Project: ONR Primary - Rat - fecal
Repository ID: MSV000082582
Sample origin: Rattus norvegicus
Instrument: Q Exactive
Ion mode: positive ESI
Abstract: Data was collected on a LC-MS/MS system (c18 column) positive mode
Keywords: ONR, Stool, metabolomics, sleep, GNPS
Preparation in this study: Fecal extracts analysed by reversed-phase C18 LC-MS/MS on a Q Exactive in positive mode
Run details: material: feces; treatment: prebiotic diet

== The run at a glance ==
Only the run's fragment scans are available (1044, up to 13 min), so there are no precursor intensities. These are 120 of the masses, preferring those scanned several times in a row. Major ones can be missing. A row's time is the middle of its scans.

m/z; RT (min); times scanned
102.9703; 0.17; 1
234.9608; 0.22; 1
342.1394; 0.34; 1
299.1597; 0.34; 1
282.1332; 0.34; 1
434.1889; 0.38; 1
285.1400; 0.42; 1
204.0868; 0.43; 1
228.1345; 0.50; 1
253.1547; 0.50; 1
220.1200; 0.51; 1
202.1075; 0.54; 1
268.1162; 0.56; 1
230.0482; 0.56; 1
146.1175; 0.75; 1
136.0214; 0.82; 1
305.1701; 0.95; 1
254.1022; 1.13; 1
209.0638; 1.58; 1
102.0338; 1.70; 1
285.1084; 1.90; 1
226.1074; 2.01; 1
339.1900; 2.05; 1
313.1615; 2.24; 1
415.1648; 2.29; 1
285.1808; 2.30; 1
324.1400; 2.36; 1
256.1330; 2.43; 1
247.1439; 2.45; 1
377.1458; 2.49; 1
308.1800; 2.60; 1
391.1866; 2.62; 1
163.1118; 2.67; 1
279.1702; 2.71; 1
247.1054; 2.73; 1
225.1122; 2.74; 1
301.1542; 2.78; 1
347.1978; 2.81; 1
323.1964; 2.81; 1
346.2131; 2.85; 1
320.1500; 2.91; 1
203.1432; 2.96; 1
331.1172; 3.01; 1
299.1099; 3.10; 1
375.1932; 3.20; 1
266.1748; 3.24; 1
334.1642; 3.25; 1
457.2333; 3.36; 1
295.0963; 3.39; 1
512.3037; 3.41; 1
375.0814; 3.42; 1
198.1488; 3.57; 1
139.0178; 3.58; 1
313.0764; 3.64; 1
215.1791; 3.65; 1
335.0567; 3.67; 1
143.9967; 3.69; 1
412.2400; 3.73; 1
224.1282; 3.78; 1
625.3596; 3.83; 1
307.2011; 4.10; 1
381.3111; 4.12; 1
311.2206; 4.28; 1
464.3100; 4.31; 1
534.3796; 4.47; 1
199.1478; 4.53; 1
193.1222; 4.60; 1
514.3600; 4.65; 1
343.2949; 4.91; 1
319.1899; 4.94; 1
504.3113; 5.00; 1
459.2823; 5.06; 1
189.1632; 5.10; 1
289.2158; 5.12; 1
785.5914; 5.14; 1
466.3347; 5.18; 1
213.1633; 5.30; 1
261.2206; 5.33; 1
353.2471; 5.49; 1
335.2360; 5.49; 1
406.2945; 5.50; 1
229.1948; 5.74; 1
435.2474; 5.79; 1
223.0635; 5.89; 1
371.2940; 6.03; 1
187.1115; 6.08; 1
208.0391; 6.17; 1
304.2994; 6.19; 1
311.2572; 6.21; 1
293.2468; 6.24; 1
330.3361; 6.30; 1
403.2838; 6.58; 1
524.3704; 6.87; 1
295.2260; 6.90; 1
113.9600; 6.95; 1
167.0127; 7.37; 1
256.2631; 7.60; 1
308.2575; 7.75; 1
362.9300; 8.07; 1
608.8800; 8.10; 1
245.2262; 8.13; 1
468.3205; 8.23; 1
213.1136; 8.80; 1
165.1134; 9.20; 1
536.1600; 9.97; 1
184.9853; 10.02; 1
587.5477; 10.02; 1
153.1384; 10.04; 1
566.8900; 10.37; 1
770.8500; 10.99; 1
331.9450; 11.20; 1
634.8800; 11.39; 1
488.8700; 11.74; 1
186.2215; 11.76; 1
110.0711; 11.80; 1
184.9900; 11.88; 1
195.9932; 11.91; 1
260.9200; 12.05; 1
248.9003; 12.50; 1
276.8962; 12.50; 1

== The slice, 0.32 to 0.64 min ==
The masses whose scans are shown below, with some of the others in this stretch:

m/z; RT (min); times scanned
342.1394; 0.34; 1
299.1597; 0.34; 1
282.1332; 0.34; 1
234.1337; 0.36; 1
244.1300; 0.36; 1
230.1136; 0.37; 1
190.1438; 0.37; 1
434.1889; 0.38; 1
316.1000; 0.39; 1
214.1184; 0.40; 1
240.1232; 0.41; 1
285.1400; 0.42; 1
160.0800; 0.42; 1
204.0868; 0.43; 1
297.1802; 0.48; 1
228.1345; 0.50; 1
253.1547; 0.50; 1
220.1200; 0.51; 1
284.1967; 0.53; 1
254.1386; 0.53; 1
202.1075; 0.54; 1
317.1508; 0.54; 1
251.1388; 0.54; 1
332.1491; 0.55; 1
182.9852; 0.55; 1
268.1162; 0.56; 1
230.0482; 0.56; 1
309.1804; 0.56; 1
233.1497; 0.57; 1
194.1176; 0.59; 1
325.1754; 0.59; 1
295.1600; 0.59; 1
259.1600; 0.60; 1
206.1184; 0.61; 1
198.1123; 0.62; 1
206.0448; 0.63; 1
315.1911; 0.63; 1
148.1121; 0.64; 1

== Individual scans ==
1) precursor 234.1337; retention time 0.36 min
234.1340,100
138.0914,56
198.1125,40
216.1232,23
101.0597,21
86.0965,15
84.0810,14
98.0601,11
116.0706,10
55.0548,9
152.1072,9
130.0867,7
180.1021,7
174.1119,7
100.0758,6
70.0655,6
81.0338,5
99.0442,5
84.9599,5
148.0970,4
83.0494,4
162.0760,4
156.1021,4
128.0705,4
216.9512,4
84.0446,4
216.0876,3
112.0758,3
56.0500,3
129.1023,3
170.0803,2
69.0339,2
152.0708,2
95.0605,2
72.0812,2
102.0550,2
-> C10H20NO5+; most likely C10H19NO5 as [M+H]+. No structure assigned.
Fragment ions:
- 234.1340 C10H20NO5+ (precursor)
- 216.1232 C10H18NO4+ loss of H2O
- 198.1125 C10H16NO3+ loss of 2 H2O
- 180.1021 C10H14NO2+ loss of 3 H2O
- 174.1119 C8H16NO3+ loss of C2H4O2
- 170.0803 C8H12NO3+
- 162.0760 C6H12NO4+ loss of C4H8O
- 156.1021 C8H14NO2+ loss of C2H6O3
- 152.1072 C9H14NO+
- 148.0970 C6H14NO3+ loss of C4H6O2
- 138.0914 C8H12NO+
- 130.0867 C6H12NO2+ loss of C4H8O3
- 128.0705 C6H10NO2+ loss of C4H10O3
- 116.0706 C5H10NO2+ loss of C5H10O3
- 112.0758 C6H10NO+ loss of C4H10O4
- 101.0597 C5H9O2+ loss of C5H11NO3
- 100.0758 C5H10NO+ loss of C5H10O4
- 99.0442 C5H7O2+ loss of C5H13NO3
- 98.0601 C5H8NO+ loss of C5H12O4
- 86.0965 C5H12N+ loss of C5H8O5
- 84.0810 C5H10N+ loss of C5H10O5
- 84.0446 C4H6NO+ loss of C6H14O4
- 83.0494 C5H7O+ loss of C5H13NO4
- 81.0338 C5H5O+
- 70.0655 C4H8N+ loss of C6H12O5
- 56.0500 C3H6N+ loss of C7H14O5
- 55.0548 C4H7+ loss of C6H13NO5

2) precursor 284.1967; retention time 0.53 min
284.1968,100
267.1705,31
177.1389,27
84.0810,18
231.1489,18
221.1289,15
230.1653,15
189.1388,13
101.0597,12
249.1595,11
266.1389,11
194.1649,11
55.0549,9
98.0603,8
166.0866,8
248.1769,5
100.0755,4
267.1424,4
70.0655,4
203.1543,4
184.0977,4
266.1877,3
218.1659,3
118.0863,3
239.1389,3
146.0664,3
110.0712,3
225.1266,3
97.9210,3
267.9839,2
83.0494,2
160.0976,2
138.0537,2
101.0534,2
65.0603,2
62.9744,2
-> Ion formula probably C14H26N3O3+. A better scan would help confirm this.
Fragment ions:
- 284.1968 C14H26N3O3+ (precursor)
- 267.1705 C14H23N2O3+ loss of NH3
- 266.1877 C14H24N3O2+ loss of H2O
- 249.1595 C14H21N2O2+ loss of H2O + NH3
- 248.1769 C14H22N3O+ loss of 2 H2O
- 239.1389 C12H19N2O3+ loss of C2H7N
- 231.1489 C14H19N2O+ loss of 2 H2O + NH3
- 230.1653 C14H20N3+ loss of 3 H2O
- 221.1289 C12H17N2O2+
- 218.1659 C13H20N3+
- 203.1543 C13H19N2+
- 194.1649 C11H20N3+ loss of C3H6O3
- 189.1388 C12H17N2+
- 184.0977 C9H14NO3+ loss of C5H12N2
- 177.1389 C11H17N2+ loss of C3H9NO3
- 166.0866 C9H12NO2+ loss of C5H14N2O
- 160.0976 C7H14NO3+ loss of C7H12N2
- 118.0863 C5H12NO2+ loss of C9H14N2O
- 110.0712 C5H8N3+ loss of C9H18O3
- 101.0597 C5H9O2+ loss of C9H17N3O
- 100.0755 C5H10NO+ loss of C9H16N2O2
- 98.0603 C5H8NO+ loss of C9H18N2O2
- 84.0810 C5H10N+
- 83.0494 C5H7O+
- 70.0655 C4H8N+
- 55.0549 C4H7+

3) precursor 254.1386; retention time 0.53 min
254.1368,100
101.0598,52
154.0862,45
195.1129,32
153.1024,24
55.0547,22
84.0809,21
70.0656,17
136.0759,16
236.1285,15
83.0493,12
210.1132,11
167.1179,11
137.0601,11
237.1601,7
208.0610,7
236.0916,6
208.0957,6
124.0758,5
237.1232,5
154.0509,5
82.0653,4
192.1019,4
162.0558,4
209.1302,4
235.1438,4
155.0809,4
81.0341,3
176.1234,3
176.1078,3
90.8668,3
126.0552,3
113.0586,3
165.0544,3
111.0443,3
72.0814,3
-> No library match. Formula: undetermined. Precursor loses H2O to 236.1285. Low-mass fragments fit 154.0509 C7H8NO3+, 136.0759 C8H10NO+, 126.0552 C6H8NO2+, 124.0758 C7H10NO+, 111.0443 C6H7O2+, 84.0809 C5H10N+, 83.0493 C5H7O+, 82.0653 C5H8N+, 81.0341 C5H5O+, 72.0814 C4H10N+, 70.0656 C4H8N+, 55.0547 C4H7+. Commonly read as 136.0759 (tyrosine immonium), 84.0809 (lysine or pipecolate immonium), 70.0656 (proline immonium), though other structures fit.

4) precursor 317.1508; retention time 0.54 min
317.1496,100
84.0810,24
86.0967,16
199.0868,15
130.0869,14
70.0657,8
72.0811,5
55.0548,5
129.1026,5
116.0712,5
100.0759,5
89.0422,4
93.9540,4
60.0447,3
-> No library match. Candidate ion formulas, none certain: C17H21N2O4+ 0.14. Low-mass fragments fit 130.0869 C6H12NO2+, 129.1026 C6H13N2O+, 116.0712 C5H10NO2+, 100.0759 C5H10NO+, 86.0967 C5H12N+, 84.0810 C5H10N+, 72.0811 C4H10N+, 70.0657 C4H8N+, 60.0447 C2H6NO+, 55.0548 C4H7+. Commonly read as 86.0967 (leucine or isoleucine immonium), 84.0810 (lysine or pipecolate immonium), 70.0657 (proline immonium), though other structures fit.

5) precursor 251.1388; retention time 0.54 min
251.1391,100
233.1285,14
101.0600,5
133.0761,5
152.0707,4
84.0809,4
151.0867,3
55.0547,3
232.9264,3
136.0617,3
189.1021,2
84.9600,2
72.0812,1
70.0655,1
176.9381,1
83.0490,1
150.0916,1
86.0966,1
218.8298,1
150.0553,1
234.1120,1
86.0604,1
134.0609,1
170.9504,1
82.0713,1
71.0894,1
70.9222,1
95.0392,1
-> Composition C13H19N2O3+; not identified further.
Fragment ions:
- 251.1391 C13H19N2O3+ (precursor)
- 234.1120 C13H16NO3+ loss of NH3
- 233.1285 C13H17N2O2+ loss of H2O
- 189.1021 C11H13N2O+ loss of C2H6O2
- 152.0707 C8H10NO2+ loss of C5H9NO
- 151.0867 C8H11N2O+ loss of C5H8O2
- 150.0916 C9H12NO+ loss of C4H7NO2
- 150.0553 C8H8NO2+ loss of C5H11NO
- 134.0609 C8H8NO+ loss of C5H11NO2
- 133.0761 C8H9N2+ loss of C5H10O3
- 101.0600 C5H9O2+ loss of C8H10N2O
- 86.0966 C5H12N+ loss of C8H7NO3
- 86.0604 C4H8NO+ loss of C9H11NO2
- 84.0809 C5H10N+ loss of C8H9NO3
- 83.0490 C5H7O+ loss of C8H12N2O2
- 72.0812 C4H10N+ loss of C9H9NO3
- 70.0655 C4H8N+ loss of C9H11NO3
- 55.0547 C4H7+ loss of C9H12N2O3

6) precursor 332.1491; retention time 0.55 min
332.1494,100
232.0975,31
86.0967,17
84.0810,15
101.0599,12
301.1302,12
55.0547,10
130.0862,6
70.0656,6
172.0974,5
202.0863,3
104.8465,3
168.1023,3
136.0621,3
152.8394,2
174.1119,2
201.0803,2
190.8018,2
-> Ion formula probably C18H22NO5+.
Fragment ions:
- 332.1494 C18H22NO5+ (precursor)
- 301.1302 C17H19NO4+•
- 232.0975 C13H14NO3+ loss of C5H8O2
- 202.0863 C12H12NO2+ loss of C6H10O3
- 174.1119 C8H16NO3+ loss of C10H6O2
- 172.0974 C8H14NO3+ loss of C10H8O2
- 168.1023 C9H14NO2+ loss of C9H8O3
- 130.0862 C6H12NO2+
- 101.0599 C5H9O2+
- 86.0967 C5H12N+
- 84.0810 C5H10N+
- 70.0656 C4H8N+
- 55.0547 C4H7+

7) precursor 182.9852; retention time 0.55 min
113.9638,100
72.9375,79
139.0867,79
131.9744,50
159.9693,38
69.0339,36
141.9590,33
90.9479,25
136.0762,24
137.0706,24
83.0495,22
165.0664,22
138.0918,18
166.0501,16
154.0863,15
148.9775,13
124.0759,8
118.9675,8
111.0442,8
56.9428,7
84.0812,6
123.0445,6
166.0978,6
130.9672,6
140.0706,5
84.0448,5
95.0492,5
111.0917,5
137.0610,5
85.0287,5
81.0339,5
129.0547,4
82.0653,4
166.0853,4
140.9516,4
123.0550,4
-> Reads as iron adduct ion (FeC5H7N2O2+).

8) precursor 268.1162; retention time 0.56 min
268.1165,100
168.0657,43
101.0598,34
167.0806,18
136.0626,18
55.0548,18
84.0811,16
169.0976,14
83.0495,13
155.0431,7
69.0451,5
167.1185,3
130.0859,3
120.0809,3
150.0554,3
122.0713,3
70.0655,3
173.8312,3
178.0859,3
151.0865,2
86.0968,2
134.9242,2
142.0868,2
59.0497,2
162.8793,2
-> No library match. Formula: undetermined. Low-mass fragments fit 168.0657 C8H10NO3+, 122.0713 C6H8N3+, 120.0809 C8H10N+, 86.0968 C5H12N+, 84.0811 C5H10N+, 83.0495 C5H7O+, 70.0655 C4H8N+, 69.0451 C3H5N2+, 55.0548 C4H7+. Commonly read as 84.0811 (lysine or pipecolate immonium), though other structures fit.

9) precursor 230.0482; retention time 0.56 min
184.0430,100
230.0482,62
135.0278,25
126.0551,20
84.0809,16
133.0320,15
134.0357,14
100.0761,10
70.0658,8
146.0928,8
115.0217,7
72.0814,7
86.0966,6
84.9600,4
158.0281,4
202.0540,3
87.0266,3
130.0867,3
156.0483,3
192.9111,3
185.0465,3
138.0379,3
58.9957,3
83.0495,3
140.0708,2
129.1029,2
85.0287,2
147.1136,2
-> Ion formula probably C9H12NO4S+.
Fragment ions:
- 230.0482 C9H12NO4S+ (precursor)
- 184.0430 C8H10NO2S+ loss of CH2O2
- 134.0357 C8H6O2+•
- 133.0320 C5H9O2S+ loss of C4H3NO2
- 126.0551 C6H8NO2+ loss of C3H4O2S
- 115.0217 C5H7OS+ loss of C4H5NO3
- 100.0761 C5H10NO+ loss of C4H2O3S
- 84.0809 C5H10N+ loss of C4H2O4S
- 70.0658 C4H8N+ loss of C5H4O4S

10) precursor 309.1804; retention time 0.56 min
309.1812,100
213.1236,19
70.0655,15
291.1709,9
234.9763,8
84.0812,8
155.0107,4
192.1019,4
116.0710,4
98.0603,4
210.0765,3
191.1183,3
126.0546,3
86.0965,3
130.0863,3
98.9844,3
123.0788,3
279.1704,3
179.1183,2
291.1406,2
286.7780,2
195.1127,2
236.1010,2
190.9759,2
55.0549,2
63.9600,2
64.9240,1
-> Composition C16H25N2O4+; not identified further. A better scan would help confirm this.
Fragment ions:
- 309.1812 C16H25N2O4+ (precursor)
- 291.1709 C16H23N2O3+ loss of H2O
- 279.1704 C15H23N2O3+ loss of CH2O
- 213.1236 C10H17N2O3+ loss of C6H8O
- 210.0765 C10H12NO4+ loss of C6H13N
- 195.1127 C10H15N2O2+ loss of C6H10O2
- 192.1019 C11H14NO2+ loss of C5H11NO2
- 191.1183 C11H15N2O+ loss of C5H10O3
- 179.1183 C10H15N2O+ loss of C6H10O3
- 130.0863 C6H12NO2+ loss of C10H13NO2
- 126.0546 C6H8NO2+ loss of C10H17NO2
- 116.0710 C5H10NO2+ loss of C11H15NO2
- 98.0603 C5H8NO+
- 86.0965 C5H12N+
- 84.0812 C5H10N+
- 70.0655 C4H8N+
- 55.0549 C4H7+

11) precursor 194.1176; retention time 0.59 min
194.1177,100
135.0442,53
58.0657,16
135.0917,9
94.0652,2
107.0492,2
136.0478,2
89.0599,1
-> [M]+ of C11H16NO2; a weak lead is (4-carboxyphenyl)methyl-trimethylazanium, C[N+](C)(C)Cc1ccc(C(=O)O)cc1 or something close to it.
Ranked candidates for C11H16NO2 [M]+:
- (4-carboxyphenyl)methyl-trimethylazanium, C[N+](C)(C)Cc1ccc(C(=O)O)cc1 (48%)
- (3-carboxyphenyl)methyl-trimethylazanium, C[N+](C)(C)Cc1cccc(C(=O)O)c1 (6%)
- none of these (46%)
Fragment ions:
- 194.1177 C11H16NO2+ (precursor)
- 135.0442 C8H7O2+ loss of C3H9N
- 58.0657 C3H8N+ loss of C8H8O2

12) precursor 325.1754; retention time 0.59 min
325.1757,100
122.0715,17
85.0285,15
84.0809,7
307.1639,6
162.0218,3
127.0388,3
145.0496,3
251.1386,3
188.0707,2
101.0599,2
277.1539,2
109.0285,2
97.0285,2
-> Ion formula probably C16H25N2O5+. Another ion of the same compound would help confirm this.
Fragment ions:
- 325.1757 C16H25N2O5+ (precursor)
- 307.1639 C16H23N2O4+ loss of H2O
- 277.1539 C15H21N2O3+ loss of CH4O2
- 251.1386 C13H19N2O3+ loss of C3H6O2
- 145.0496 C6H9O4+ loss of C10H16N2O
- 127.0388 C6H7O3+ loss of C10H18N2O2
- 109.0285 C6H5O2+
- 101.0599 C5H9O2+
- 97.0285 C5H5O2+
- 85.0285 C4H5O2+
- 84.0809 C5H10N+

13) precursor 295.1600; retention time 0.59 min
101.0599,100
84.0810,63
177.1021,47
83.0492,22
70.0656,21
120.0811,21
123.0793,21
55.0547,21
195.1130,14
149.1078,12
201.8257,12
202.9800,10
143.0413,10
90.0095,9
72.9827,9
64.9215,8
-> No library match. Formula: undetermined. Low-mass fragments fit 149.1078 C9H13N2+, 120.0811 C8H10N+, 84.0810 C5H10N+, 70.0656 C4H8N+, 55.0547 C4H7+. Commonly read as 120.0811 (phenylalanine immonium), 84.0810 (lysine or pipecolate immonium), 70.0656 (proline immonium), though other structures fit.

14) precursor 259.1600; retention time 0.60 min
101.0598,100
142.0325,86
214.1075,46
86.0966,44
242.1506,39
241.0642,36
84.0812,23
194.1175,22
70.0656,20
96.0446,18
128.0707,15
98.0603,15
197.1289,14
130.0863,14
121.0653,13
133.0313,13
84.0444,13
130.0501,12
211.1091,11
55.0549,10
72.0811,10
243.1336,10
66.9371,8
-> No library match. Formula: undetermined. Low-mass fragments fit 98.0603 C5H8NO+, 96.0446 C5H6NO+, 86.0966 C5H12N+, 84.0812 C5H10N+, 84.0444 C4H6NO+, 72.0811 C4H10N+, 70.0656 C4H8N+, 55.0549 C4H7+. Commonly read as 86.0966 (leucine or isoleucine immonium), 84.0812 (lysine or pipecolate immonium), 70.0656 (proline immonium), though other structures fit.

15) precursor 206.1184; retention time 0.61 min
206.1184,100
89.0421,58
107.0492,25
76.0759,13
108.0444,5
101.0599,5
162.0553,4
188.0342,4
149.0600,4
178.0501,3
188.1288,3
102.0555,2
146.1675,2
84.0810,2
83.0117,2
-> Ion formula probably C12H16NO2+. A better scan would help confirm this.

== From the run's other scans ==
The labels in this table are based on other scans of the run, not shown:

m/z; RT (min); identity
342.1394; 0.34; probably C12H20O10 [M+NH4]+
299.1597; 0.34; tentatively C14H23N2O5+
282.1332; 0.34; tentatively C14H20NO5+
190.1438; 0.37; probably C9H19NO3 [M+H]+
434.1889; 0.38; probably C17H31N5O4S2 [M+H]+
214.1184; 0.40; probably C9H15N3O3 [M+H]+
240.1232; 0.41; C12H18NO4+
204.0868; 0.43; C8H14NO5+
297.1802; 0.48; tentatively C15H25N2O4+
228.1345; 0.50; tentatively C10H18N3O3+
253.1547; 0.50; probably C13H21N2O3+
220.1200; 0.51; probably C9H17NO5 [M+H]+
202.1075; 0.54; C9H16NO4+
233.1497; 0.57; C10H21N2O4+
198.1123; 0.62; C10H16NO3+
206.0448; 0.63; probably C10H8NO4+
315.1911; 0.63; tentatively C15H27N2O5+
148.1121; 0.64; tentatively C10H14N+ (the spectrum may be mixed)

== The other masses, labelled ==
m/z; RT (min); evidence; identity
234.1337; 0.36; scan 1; probably C10H19NO5 [M+H]+
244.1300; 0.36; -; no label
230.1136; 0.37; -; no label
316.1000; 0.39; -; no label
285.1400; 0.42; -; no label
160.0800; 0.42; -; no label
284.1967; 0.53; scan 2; tentatively C14H26N3O3+
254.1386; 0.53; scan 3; no label
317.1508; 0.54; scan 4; no label
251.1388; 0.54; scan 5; C13H19N2O3+
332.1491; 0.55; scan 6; tentatively C18H22NO5+
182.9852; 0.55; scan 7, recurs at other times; probably an iron adduct ion (perhaps background, or a peak's tail)
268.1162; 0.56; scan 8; no label
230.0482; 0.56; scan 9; tentatively C9H12NO4S+
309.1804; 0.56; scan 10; probably C16H25N2O4+
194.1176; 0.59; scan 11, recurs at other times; tentatively (4-carboxyphenyl)methyl-trimethylazanium or an isomer, C11H16NO2 [M]+, usually a lab contaminant (perhaps background, or a peak's tail)
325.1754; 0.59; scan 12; tentatively C16H25N2O5+
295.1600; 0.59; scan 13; no label
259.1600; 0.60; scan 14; no label
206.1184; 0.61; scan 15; tentatively C12H16NO2+